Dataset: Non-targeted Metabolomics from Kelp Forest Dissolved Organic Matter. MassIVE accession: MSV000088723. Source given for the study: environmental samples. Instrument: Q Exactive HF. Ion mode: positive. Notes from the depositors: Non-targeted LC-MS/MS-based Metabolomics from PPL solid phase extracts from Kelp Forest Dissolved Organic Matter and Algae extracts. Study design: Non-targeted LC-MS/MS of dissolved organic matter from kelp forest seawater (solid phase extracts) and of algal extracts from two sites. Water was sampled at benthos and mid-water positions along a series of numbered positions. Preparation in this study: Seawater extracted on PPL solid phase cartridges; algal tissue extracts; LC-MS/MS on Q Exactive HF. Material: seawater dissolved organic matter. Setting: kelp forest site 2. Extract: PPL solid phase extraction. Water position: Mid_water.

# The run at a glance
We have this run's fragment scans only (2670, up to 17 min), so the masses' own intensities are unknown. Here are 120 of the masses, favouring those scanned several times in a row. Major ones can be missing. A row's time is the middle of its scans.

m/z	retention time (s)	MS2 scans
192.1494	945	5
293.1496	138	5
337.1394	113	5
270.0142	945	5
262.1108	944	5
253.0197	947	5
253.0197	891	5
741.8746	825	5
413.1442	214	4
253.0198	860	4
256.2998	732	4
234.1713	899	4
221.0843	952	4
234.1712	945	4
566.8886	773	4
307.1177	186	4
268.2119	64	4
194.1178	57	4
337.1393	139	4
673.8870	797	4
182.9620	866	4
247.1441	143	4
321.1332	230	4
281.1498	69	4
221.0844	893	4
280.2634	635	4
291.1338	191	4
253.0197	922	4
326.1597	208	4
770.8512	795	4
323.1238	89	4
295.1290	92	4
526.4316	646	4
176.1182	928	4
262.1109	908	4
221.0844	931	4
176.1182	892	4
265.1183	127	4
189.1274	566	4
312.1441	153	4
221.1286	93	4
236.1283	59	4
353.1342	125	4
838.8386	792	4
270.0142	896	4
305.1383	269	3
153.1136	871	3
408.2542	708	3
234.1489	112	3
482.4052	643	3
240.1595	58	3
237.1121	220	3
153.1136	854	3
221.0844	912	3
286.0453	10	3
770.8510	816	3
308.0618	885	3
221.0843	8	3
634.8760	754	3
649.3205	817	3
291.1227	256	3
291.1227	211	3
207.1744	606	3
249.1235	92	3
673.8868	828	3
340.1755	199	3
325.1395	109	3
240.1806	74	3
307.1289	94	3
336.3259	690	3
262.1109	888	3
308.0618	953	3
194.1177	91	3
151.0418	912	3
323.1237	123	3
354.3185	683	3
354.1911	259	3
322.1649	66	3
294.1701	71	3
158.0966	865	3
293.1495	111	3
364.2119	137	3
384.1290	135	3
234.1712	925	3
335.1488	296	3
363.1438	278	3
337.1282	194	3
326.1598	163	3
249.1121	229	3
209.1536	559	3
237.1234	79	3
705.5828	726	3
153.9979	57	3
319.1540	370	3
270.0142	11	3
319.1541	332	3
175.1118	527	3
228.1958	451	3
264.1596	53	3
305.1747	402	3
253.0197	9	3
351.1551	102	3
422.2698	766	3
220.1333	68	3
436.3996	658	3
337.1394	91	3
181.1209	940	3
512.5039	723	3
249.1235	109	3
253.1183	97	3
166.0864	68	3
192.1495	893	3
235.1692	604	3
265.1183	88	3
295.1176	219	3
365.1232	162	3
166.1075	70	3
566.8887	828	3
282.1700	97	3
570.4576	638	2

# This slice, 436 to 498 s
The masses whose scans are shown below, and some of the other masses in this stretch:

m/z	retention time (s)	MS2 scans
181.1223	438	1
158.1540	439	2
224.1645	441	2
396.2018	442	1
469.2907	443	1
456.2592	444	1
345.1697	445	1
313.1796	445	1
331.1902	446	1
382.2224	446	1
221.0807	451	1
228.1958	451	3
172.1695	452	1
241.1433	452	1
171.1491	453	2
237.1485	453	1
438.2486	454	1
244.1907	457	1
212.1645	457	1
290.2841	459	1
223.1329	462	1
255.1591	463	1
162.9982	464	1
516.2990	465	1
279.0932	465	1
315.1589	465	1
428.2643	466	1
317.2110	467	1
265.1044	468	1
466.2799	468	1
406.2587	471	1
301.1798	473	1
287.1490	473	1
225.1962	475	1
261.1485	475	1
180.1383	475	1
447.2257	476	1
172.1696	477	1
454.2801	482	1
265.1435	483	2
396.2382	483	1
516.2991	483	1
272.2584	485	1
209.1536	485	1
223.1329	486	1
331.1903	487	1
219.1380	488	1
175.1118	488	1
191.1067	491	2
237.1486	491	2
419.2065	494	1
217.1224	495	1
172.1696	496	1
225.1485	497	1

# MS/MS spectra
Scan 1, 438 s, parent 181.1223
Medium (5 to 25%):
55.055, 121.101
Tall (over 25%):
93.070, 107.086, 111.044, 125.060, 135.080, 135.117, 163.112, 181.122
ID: Likely formula C11H16O2 ([M+H]+, ion C11H17O2+). Confidence 0.85.
Peak formulas, by exact mass: 55.055: C4H7+ (C7H10O2 lost) | 93.070: C7H9+ (C4H8O2 lost) | 107.086: C8H11+ (C3H6O2 lost) | 111.044: C6H7O2+ (C5H10 lost) | 121.101: C9H13+ (C2H4O2 lost) | 125.060: C7H9O2+ (C4H8 lost) | 135.080: C9H11O+ (C2H6O lost) | 135.117: C10H15+ (CH2O2 lost) | 163.112: C11H15O+ (H2O lost) | 181.122: C11H17O2+ precursor

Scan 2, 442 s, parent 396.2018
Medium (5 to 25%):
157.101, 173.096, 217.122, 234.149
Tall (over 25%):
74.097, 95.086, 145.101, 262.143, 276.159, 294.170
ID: Ion formula C20H30NO7+; adduct and structure open. Confidence 1.00. Class: Carboxylic acids and derivatives.
Peak formulas, by exact mass: 74.097: C4H12N+ | 95.086: C7H11+ | 145.101: C11H13+ | 157.101: C12H13+ | 173.096: C12H13O+ | 217.122: C14H17O2+ (C6H13NO5 lost) | 234.149: C14H20NO2+ (C6H10O5 lost) | 276.159: C16H22NO3+ (C4H8O4 lost)

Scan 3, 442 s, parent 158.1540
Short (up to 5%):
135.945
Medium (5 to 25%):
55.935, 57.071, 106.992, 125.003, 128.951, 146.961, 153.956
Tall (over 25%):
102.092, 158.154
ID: Likely formula C9H19NO ([M+H]+, ion C9H20NO+).

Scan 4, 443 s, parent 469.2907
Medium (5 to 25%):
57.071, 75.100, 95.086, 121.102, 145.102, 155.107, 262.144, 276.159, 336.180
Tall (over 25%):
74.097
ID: Small ions: 155.107 C9H15O2+, 145.102 C11H13+, 121.102 C9H13+, 95.086 C7H11+, 74.097 C4H12N+. No confident formula. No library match.

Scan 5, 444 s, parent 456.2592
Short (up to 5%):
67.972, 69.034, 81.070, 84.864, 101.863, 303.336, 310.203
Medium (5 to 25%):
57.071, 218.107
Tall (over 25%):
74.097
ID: Tentative composition C23H38NO8+. This ion alone may not settle the call. Confidence 0.63.
Peak formulas, by exact mass: 57.071: C4H9+ | 74.097: C4H12N+

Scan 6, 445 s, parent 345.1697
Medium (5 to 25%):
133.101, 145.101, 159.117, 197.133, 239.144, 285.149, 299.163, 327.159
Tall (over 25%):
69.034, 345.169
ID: Ion formula C20H25O5+; adduct and structure open. Confidence 1.00.
Peak formulas, by exact mass: 69.034: C4H5O+ | 133.101: C10H13+ | 145.101: C11H13+ | 159.117: C12H15+ (C8H10O5 lost) | 197.133: C15H17+ (C5H8O5 lost) | 239.144: C17H19O+ (C3H6O4 lost) | 285.149: C18H21O3+ (C2H4O2 lost) | 345.169: C20H25O5+ precursor

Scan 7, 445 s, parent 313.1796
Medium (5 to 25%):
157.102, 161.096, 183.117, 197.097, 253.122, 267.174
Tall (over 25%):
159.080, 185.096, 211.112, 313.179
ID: Ion formula C20H25O3+; adduct and structure open. Confidence 1.00.
Peak formulas, by exact mass: 157.102: C12H13+ (C8H12O3 lost) | 159.080: C11H11O+ (C9H14O2 lost) | 161.096: C11H13O+ (C9H12O2 lost) | 183.117: C14H15+ (C6H10O3 lost) | 185.096: C13H13O+ (C7H12O2 lost) | 197.097: C14H13O+ (C6H12O2 lost) | 211.112: C15H15O+ (C5H10O2 lost) | 253.122: C17H17O2+ (C3H8O lost) | 313.179: C20H25O3+ precursor

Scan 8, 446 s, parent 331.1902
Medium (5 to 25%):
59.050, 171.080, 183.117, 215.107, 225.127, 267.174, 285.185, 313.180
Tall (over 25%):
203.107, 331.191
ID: Ion formula C20H27O4+; adduct and structure open. Confidence 0.99.
Chance of each structure for C20H26O4 [M+H]+: 32% 15-Hydroxy-7-oxodehydroabietic acid, CC(C)(O)c1ccc2c(c1)C(=O)CC1C(C)(C(=O)O)CCCC21C | 68% something else
Peak formulas, by exact mass: 59.050: C3H7O+ | 171.080: C12H11O+ (C8H16O3 lost) | 183.117: C14H15+ (C6H12O4 lost) | 203.107: C13H15O2+ (C7H12O2 lost) | 215.107: C14H15O2+ (C6H12O2 lost) | 225.127: C16H17O+ (C4H10O3 lost) | 285.185: C19H25O2+ (CH2O2 lost) | 313.180: C20H25O3+ (H2O lost) | 331.191: C20H27O4+ precursor

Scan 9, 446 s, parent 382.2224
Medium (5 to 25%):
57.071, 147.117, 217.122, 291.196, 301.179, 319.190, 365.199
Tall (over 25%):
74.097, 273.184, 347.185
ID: Ion formula C20H32NO6+; adduct and structure open. Confidence 1.00.
Peak formulas, by exact mass: 57.071: C4H9+ | 147.117: C11H15+ | 217.122: C14H17O2+ (C6H15NO4 lost) | 291.196: C18H27O3+ (C2H5NO3 lost)

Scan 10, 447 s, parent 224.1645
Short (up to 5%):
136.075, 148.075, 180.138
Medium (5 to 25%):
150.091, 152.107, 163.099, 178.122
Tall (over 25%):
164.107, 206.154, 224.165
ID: Likely formula C13H21NO2 ([M+H]+, ion C13H22NO2+). Confidence 0.85.
Peak formulas, by exact mass: 136.075: C8H10NO+ (C5H12O lost) | 150.091: C9H12NO+ (C4H10O lost) | 152.107: C9H14NO+ (C4H8O lost) | 164.107: C10H14NO+ (C3H8O lost) | 178.122: C11H16NO+ (C2H6O lost) | 206.154: C13H20NO+ (H2O lost) | 224.165: C13H22NO2+ precursor

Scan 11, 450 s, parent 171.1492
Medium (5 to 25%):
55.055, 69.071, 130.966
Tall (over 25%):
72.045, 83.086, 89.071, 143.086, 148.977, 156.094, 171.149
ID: Tentatively 3-Cyclohexyl-1,1-dimethylurea, CN(C)C(=O)NC1CCCCC1 (C9H18N2O, [M+H]+). Confidence 0.54.
Chance of each structure for C9H18N2O [M+H]+: 54% 3-Cyclohexyl-1,1-dimethylurea, CN(C)C(=O)NC1CCCCC1 | 46% something else
Peak formulas, by exact mass: 55.055: C4H7+ (C5H12N2O lost) | 69.071: C5H9+ (C4H10N2O lost) | 72.045: C3H6NO+ (C6H13N lost) | 83.086: C6H11+ (C3H8N2O lost) | 89.071: C3H9N2O+ (C6H10 lost) | 171.149: C9H19N2O+ precursor

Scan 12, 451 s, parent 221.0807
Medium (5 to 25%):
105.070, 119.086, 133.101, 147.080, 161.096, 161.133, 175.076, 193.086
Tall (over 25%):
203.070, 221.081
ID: Ion formula C12H13O4+; adduct and structure open. Confidence 0.99.
Peak formulas, by exact mass: 105.070: C8H9+ (C4H4O4 lost) | 119.086: C9H11+ (C3H2O4 lost) | 133.101: C10H13+ (C2O4 lost) | 147.080: C10H11O+ (C2H2O3 lost) | 175.076: C11H11O2+ (CH2O2 lost) | 193.086: C11H13O3+ (CO lost) | 203.070: C12H11O3+ (H2O lost) | 221.081: C12H13O4+ precursor

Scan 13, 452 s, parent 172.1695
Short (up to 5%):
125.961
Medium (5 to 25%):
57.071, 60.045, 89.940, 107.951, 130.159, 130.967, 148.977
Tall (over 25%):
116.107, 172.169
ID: Tentatively N,N-Dibutylacetamide, CCCCN(CCCC)C(C)=O (C10H21NO, [M+H]+). Confidence 0.67.
Chance of each structure for C10H21NO [M+H]+: 67% N,N-Dibutylacetamide, CCCCN(CCCC)C(C)=O | 33% something else
Peak formulas, by exact mass: 57.071: C4H9+ (C6H13NO lost) | 60.045: C2H6NO+ (C8H16 lost) | 116.107: C6H14NO+ (C4H8 lost) | 130.159: C8H20N+ (C2H2O lost) | 172.169: C10H22NO+ precursor

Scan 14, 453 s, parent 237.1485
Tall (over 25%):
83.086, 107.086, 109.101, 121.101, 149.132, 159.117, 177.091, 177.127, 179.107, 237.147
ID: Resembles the [M+H-H2O]+ spectrum of Walleminone (C=C1CC(O)C(O)C(C)C(=O)CC2C1CC2(C)C, m/z 235.1693); the precursor differs by +O -CH2. Ion formula C14H21O3+. The scaffold is a hypothesis.
Peak formulas, by exact mass: 83.086: C6H11+ (C8H10O3 lost) | 107.086: C8H11+ (C6H10O3 lost) | 109.101: C8H13+ (C6H8O3 lost) | 121.101: C9H13+ (C5H8O3 lost) | 159.117: C12H15+ (C2H6O3 lost) | 177.091: C11H13O2+ (C3H8O lost) | 177.127: C12H17O+ (C2H4O2 lost) | 179.107: C11H15O2+ (C3H6O lost) | 237.147: C14H21O3+ precursor

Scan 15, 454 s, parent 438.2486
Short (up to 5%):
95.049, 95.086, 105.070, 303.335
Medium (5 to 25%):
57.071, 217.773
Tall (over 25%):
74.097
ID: Small ions: 74.097 C4H12N+. Ranked ion formulas (unconfirmed): C23H36NO7+ 0.57. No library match.

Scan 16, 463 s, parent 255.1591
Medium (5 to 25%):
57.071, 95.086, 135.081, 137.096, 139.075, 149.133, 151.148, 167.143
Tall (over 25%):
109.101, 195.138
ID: Likely formula C14H22O4 ([M+H]+, ion C14H23O4+). Confidence 0.90.
Peak formulas, by exact mass: 57.071: C4H9+ (C10H14O4 lost) | 95.086: C7H11+ (C7H12O4 lost) | 109.101: C8H13+ (C6H10O4 lost) | 135.081: C9H11O+ (C5H12O3 lost) | 137.096: C9H13O+ (C5H10O3 lost) | 139.075: C8H11O2+ (C6H12O2 lost) | 149.133: C11H17+ (C3H6O4 lost) | 151.148: C11H19+ (C3H4O4 lost) | 167.143: C11H19O+ (C3H4O3 lost) | 195.138: C12H19O2+ (C2H4O2 lost)

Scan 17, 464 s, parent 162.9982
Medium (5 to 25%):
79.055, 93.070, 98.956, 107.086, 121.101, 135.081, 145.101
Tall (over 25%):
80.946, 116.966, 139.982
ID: Likely inorganic or metal-containing ion. A better scan would help confirm this. Confidence 0.78.

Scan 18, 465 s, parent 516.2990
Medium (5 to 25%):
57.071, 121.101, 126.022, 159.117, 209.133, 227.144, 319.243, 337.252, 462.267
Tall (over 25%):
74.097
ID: Likely formula C26H45NO7S ([M+H]+, ion C26H46NO7S+). Confidence 0.79.
Chance of each structure for C26H45NO7S [M+H]+: 10% taurohyocholic acid, CC(CCC(=O)NCCS(=O)(=O)O)C1CCC2C3C(O)C(O)C4CC(O)CCC4(C)C3CCC12C | 6% CC(CCC(=O)NCCS(=O)(=O)O)C1CCC2C3(O)CCC4CC(O)CCC4(C)C3CC(O)C12C | 6% CC(CCC(=O)NCCS(=O)(=O)O)C1CCC2C3CC(O)C4CC(O)CCC4(C)C3CC(O)C12C | 78% something else
Peak formulas, by exact mass: 57.071: C4H9+ | 74.097: C4H12N+ | 121.101: C9H13+ | 126.022: C2H8NO3S+ | 159.117: C12H15+ | 209.133: C16H17+ | 227.144: C16H19O+ | 319.243: C24H31+

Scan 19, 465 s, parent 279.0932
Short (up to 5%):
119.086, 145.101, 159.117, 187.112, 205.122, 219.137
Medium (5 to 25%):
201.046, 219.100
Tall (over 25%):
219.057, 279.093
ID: Tentative composition C18H16OP+. A better scan would help confirm this.

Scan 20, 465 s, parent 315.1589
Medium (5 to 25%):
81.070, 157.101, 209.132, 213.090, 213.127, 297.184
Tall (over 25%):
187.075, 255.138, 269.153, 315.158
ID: Losses from the precursor: C2H4O2 to 255.138. Small ions: 157.101 C12H13+, 81.070 C6H9+. No confident formula. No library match.

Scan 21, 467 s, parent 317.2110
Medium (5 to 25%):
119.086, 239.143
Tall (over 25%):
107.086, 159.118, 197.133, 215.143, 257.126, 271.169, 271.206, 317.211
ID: Ion formula C20H29O3+; adduct and structure open. Confidence 0.99.
Peak formulas, by exact mass: 107.086: C8H11+ | 119.086: C9H11+ (C11H18O3 lost) | 159.118: C12H15+ (C8H14O3 lost) | 197.133: C15H17+ (C5H12O3 lost) | 239.143: C17H19O+ | 271.169: C18H23O2+ (C2H6O lost) | 271.206: C19H27O+ (CH2O2 lost) | 317.211: C20H29O3+ precursor

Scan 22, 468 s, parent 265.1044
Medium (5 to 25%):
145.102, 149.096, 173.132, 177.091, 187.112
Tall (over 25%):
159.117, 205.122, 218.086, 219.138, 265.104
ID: Likely formula C12H18O5 ([M+Na]+, ion C12H18NaO5+). Confidence 0.85.
Peak formulas, by exact mass: 145.102: C11H13+ | 149.096: C10H13O+ (C2H5NaO4 lost) | 177.091: C11H13O2+ | 265.104: C12H18NaO5+ precursor

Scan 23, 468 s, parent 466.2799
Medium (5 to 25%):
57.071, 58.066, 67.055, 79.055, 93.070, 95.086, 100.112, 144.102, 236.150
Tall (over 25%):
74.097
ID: Tentative composition C25H40NO7+. Confidence 0.79.
Peak formulas, by exact mass: 57.071: C4H9+ | 58.066: C3H8N+ | 67.055: C5H7+ | 74.097: C4H12N+ | 79.055: C6H7+ | 93.070: C7H9+ | 95.086: C7H11+ | 100.112: C6H14N+ | 144.102: C7H14NO2+ | 236.150: C10H22NO5+

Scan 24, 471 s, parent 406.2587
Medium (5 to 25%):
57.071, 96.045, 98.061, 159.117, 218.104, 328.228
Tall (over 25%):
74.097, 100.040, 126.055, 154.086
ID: Ion formula C23H36NO5+; adduct and structure open. Confidence 0.98.
Peak formulas, by exact mass: 57.071: C4H9+ | 74.097: C4H12N+ | 96.045: C5H6NO+ | 98.061: C5H8NO+ | 100.040: C4H6NO2+ | 126.055: C6H8NO2+ | 154.086: C8H12NO2+ | 159.117: C12H15+ | 328.228: C21H30NO2+ (C2H6O3 lost)

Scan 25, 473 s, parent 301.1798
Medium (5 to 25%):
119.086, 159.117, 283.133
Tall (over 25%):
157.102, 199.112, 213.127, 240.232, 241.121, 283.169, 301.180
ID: Ion formula C19H25O3+; adduct and structure open. Confidence 1.00.
Peak formulas, by exact mass: 119.086: C9H11+ (C10H14O3 lost) | 157.102: C12H13+ (C7H12O3 lost) | 159.117: C12H15+ (C7H10O3 lost) | 199.112: C14H15O+ (C5H10O2 lost) | 283.169: C19H23O2+ (H2O lost) | 301.180: C19H25O3+ precursor

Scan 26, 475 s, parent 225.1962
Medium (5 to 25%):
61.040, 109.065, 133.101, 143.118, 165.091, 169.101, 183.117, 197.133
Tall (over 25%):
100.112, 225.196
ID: Tentatively Dicyclohexylurea, O=C(NC1CCCCC1)NC1CCCCC1 (C13H24N2O, [M+H]+). Confidence 0.61.
Chance of each structure for C13H24N2O [M+H]+: 61% Dicyclohexylurea, O=C(NC1CCCCC1)NC1CCCCC1 | 39% something else
Peak formulas, by exact mass: 100.112: C6H14N+ (C7H11NO lost) | 109.065: C7H9O+ (C6H16N2 lost) | 133.101: C10H13+ | 143.118: C7H15N2O+ (C6H10 lost) | 225.196: C13H25N2O+ precursor

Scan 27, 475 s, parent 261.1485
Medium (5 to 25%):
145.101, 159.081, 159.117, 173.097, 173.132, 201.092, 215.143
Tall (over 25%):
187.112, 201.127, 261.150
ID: Ion formula C16H21O3+; adduct and structure open. Confidence 1.00.
Peak formulas, by exact mass: 145.101: C11H13+ (C5H8O3 lost) | 159.081: C11H11O+ (C5H10O2 lost) | 159.117: C12H15+ (C4H6O3 lost) | 173.097: C12H13O+ (C4H8O2 lost) | 173.132: C13H17+ (C3H4O3 lost) | 187.112: C13H15O+ (C3H6O2 lost) | 201.092: C13H13O2+ (C3H8O lost) | 201.127: C14H17O+ (C2H4O2 lost) | 215.143: C15H19O+ (CH2O2 lost) | 261.150: C16H21O3+ precursor

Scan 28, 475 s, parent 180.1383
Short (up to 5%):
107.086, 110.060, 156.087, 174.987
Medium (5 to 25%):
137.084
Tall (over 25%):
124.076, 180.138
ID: Ion formula C11H18NO+; adduct and structure open. Confidence 1.00.
Peak formulas, by exact mass: 107.086: C8H11+ (C3H7NO lost) | 110.060: C6H8NO+ (C5H10 lost) | 124.076: C7H10NO+ (C4H8 lost) | 137.084: C8H11NO+• | 180.138: C11H18NO+ precursor

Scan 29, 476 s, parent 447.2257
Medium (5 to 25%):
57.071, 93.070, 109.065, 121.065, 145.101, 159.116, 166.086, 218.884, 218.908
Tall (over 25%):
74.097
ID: Small ions: 121.065 C8H9O+, 109.065 C7H9O+, 93.070 C7H9+, 74.097 C4H12N+. No confident formula. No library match.

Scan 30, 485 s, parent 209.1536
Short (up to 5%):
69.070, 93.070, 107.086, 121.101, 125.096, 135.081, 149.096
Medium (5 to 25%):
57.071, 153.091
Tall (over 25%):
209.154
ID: Ion formula C13H21O2+; adduct and structure open. Confidence 1.00.
Peak formulas, by exact mass: 57.071: C4H9+ (C9H12O2 lost) | 69.070: C5H9+ (C8H12O2 lost) | 93.070: C7H9+ (C6H12O2 lost) | 107.086: C8H11+ (C5H10O2 lost) | 121.101: C9H13+ (C4H8O2 lost) | 125.096: C8H13O+ (C5H8O lost) | 135.081: C9H11O+ (C4H10O lost) | 149.096: C10H13O+ (C3H8O lost) | 153.091: C9H13O2+ (C4H8 lost) | 209.154: C13H21O2+ precursor

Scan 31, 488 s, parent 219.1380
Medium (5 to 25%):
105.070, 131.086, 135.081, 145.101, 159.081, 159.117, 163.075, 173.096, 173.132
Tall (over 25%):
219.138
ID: Ion formula C14H19O2+; adduct and structure open. Confidence 1.00.
Peak formulas, by exact mass: 105.070: C8H9+ (C6H10O2 lost) | 131.086: C10H11+ (C4H8O2 lost) | 135.081: C9H11O+ (C5H8O lost) | 145.101: C11H13+ (C3H6O2 lost) | 159.081: C11H11O+ (C3H8O lost) | 159.117: C12H15+ (C2H4O2 lost) | 163.075: C10H11O2+ (C4H8 lost) | 173.096: C12H13O+ (C2H6O lost) | 173.132: C13H17+ (CH2O2 lost) | 219.138: C14H19O2+ precursor

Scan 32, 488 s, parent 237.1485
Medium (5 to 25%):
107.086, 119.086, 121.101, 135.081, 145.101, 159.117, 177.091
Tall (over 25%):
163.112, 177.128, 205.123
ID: Ion formula C14H21O3+; adduct and structure open. Confidence 1.00.
Peak formulas, by exact mass: 107.086: C8H11+ (C6H10O3 lost) | 119.086: C9H11+ (C5H10O3 lost) | 121.101: C9H13+ (C5H8O3 lost) | 135.081: C9H11O+ (C5H10O2 lost) | 145.101: C11H13+ (C3H8O3 lost) | 159.117: C12H15+ (C2H6O3 lost) | 163.112: C11H15O+ (C3H6O2 lost) | 177.091: C11H13O2+ (C3H8O lost) | 177.128: C12H17O+ (C2H4O2 lost) | 205.123: C13H17O2+ (CH4O lost)

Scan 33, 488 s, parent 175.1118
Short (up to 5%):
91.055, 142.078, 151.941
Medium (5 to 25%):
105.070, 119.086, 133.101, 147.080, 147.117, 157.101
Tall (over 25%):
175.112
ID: Ion formula C12H15O+; adduct and structure open. Confidence 1.00.
Peak formulas, by exact mass: 91.055: C7H7+ (C5H8O lost) | 105.070: C8H9+ (C4H6O lost) | 119.086: C9H11+ (C3H4O lost) | 133.101: C10H13+ (C2H2O lost) | 142.078: C11H10+• | 147.080: C10H11O+ (C2H4 lost) | 147.117: C11H15+ (CO lost) | 157.101: C12H13+ (H2O lost) | 175.112: C12H15O+ precursor

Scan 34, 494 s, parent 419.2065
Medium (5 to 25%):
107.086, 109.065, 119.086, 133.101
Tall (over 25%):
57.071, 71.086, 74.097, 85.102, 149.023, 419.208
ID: Ion formula C23H31O7+; adduct and structure open. Confidence 0.91.
Peak formulas, by exact mass: 57.071: C4H9+ | 71.086: C5H11+ | 85.102: C6H13+ | 107.086: C8H11+ | 109.065: C7H9O+ | 119.086: C9H11+ | 133.101: C10H13+ | 149.023: C8H5O3+ | 419.208: C23H31O7+ precursor

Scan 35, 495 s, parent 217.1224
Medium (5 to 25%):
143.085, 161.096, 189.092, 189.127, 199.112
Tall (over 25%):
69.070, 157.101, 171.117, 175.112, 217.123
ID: Ion formula C14H17O2+; adduct and structure open. Confidence 1.00.
Peak formulas, by exact mass: 69.070: C5H9+ (C9H8O2 lost) | 143.085: C11H11+ (C3H6O2 lost) | 157.101: C12H13+ (C2H4O2 lost) | 161.096: C11H13O+ (C3H4O lost) | 171.117: C13H15+ (CH2O2 lost) | 175.112: C12H15O+ (C2H2O lost) | 189.092: C12H13O2+ (C2H4 lost) | 189.127: C13H17O+ (CO lost) | 199.112: C14H15O+ (H2O lost) | 217.123: C14H17O2+ precursor

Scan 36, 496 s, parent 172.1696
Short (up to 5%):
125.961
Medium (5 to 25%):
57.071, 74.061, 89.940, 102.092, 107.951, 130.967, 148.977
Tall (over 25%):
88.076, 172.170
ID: Likely formula C10H21NO ([M+H]+, ion C10H22NO+). Confidence 0.99.
Chance of each structure for C10H21NO [M+H]+: 42% Decanamide, CCCCCCCCCC(N)=O | 58% something else
Peak formulas, by exact mass: 57.071: C4H9+ (C6H13NO lost) | 74.061: C3H8NO+ (C7H14 lost) | 88.076: C4H10NO+ (C6H12 lost) | 102.092: C5H12NO+ (C5H10 lost) | 172.170: C10H22NO+ precursor

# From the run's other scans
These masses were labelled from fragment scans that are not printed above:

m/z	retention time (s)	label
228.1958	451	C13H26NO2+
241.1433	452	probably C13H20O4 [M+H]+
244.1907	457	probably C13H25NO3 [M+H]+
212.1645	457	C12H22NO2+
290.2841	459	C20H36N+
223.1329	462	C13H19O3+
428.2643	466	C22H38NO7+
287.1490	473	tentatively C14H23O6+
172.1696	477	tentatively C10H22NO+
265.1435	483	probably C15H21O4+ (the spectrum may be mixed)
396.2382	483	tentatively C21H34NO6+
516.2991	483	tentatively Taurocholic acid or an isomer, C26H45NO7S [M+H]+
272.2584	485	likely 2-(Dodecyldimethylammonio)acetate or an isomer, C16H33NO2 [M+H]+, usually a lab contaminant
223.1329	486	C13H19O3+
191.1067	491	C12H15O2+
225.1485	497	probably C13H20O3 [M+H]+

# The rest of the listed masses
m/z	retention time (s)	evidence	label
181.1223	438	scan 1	probably C11H16O2 [M+H]+
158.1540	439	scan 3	probably C9H19NO [M+H]+
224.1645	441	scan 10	probably C13H21NO2 [M+H]+
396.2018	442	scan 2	C20H30NO7+
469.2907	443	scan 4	unlabelled
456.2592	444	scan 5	tentatively C23H38NO8+
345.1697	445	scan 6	C20H25O5+
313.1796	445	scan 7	C20H25O3+
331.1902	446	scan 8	C20H27O4+
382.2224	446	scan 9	C20H32NO6+
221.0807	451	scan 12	C12H13O4+
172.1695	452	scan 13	tentatively N,N-Dibutylacetamide, C10H21NO [M+H]+, usually a lab contaminant
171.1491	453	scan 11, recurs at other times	tentatively 3-Cyclohexyl-1,1-dimethylurea, C9H18N2O [M+H]+ (perhaps background, or a peak's tail)
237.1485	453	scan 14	C14H21O3+
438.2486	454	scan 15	unlabelled
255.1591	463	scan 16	probably C14H22O4 [M+H]+
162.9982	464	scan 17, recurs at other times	probably an inorganic or metal-containing ion (perhaps background, or a peak's tail)
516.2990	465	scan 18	probably C26H45NO7S [M+H]+
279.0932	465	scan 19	tentatively C18H16OP+
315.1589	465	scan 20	unlabelled
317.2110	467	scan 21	C20H29O3+
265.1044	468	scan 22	probably C12H18O5 [M+Na]+
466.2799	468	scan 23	tentatively C25H40NO7+
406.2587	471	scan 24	C23H36NO5+
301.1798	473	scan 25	C19H25O3+
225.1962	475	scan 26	tentatively Dicyclohexylurea, C13H24N2O [M+H]+, usually a lab contaminant
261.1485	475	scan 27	C16H21O3+
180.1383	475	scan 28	C11H18NO+
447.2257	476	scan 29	unlabelled
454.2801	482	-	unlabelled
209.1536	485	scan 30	C13H21O2+
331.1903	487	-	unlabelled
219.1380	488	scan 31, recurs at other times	C14H19O2+ (perhaps background, or a peak's tail)
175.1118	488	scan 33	C12H15O+
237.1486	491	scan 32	C14H21O3+
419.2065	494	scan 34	C23H31O7+
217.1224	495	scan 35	C14H17O2+
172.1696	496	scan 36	probably C10H21NO [M+H]+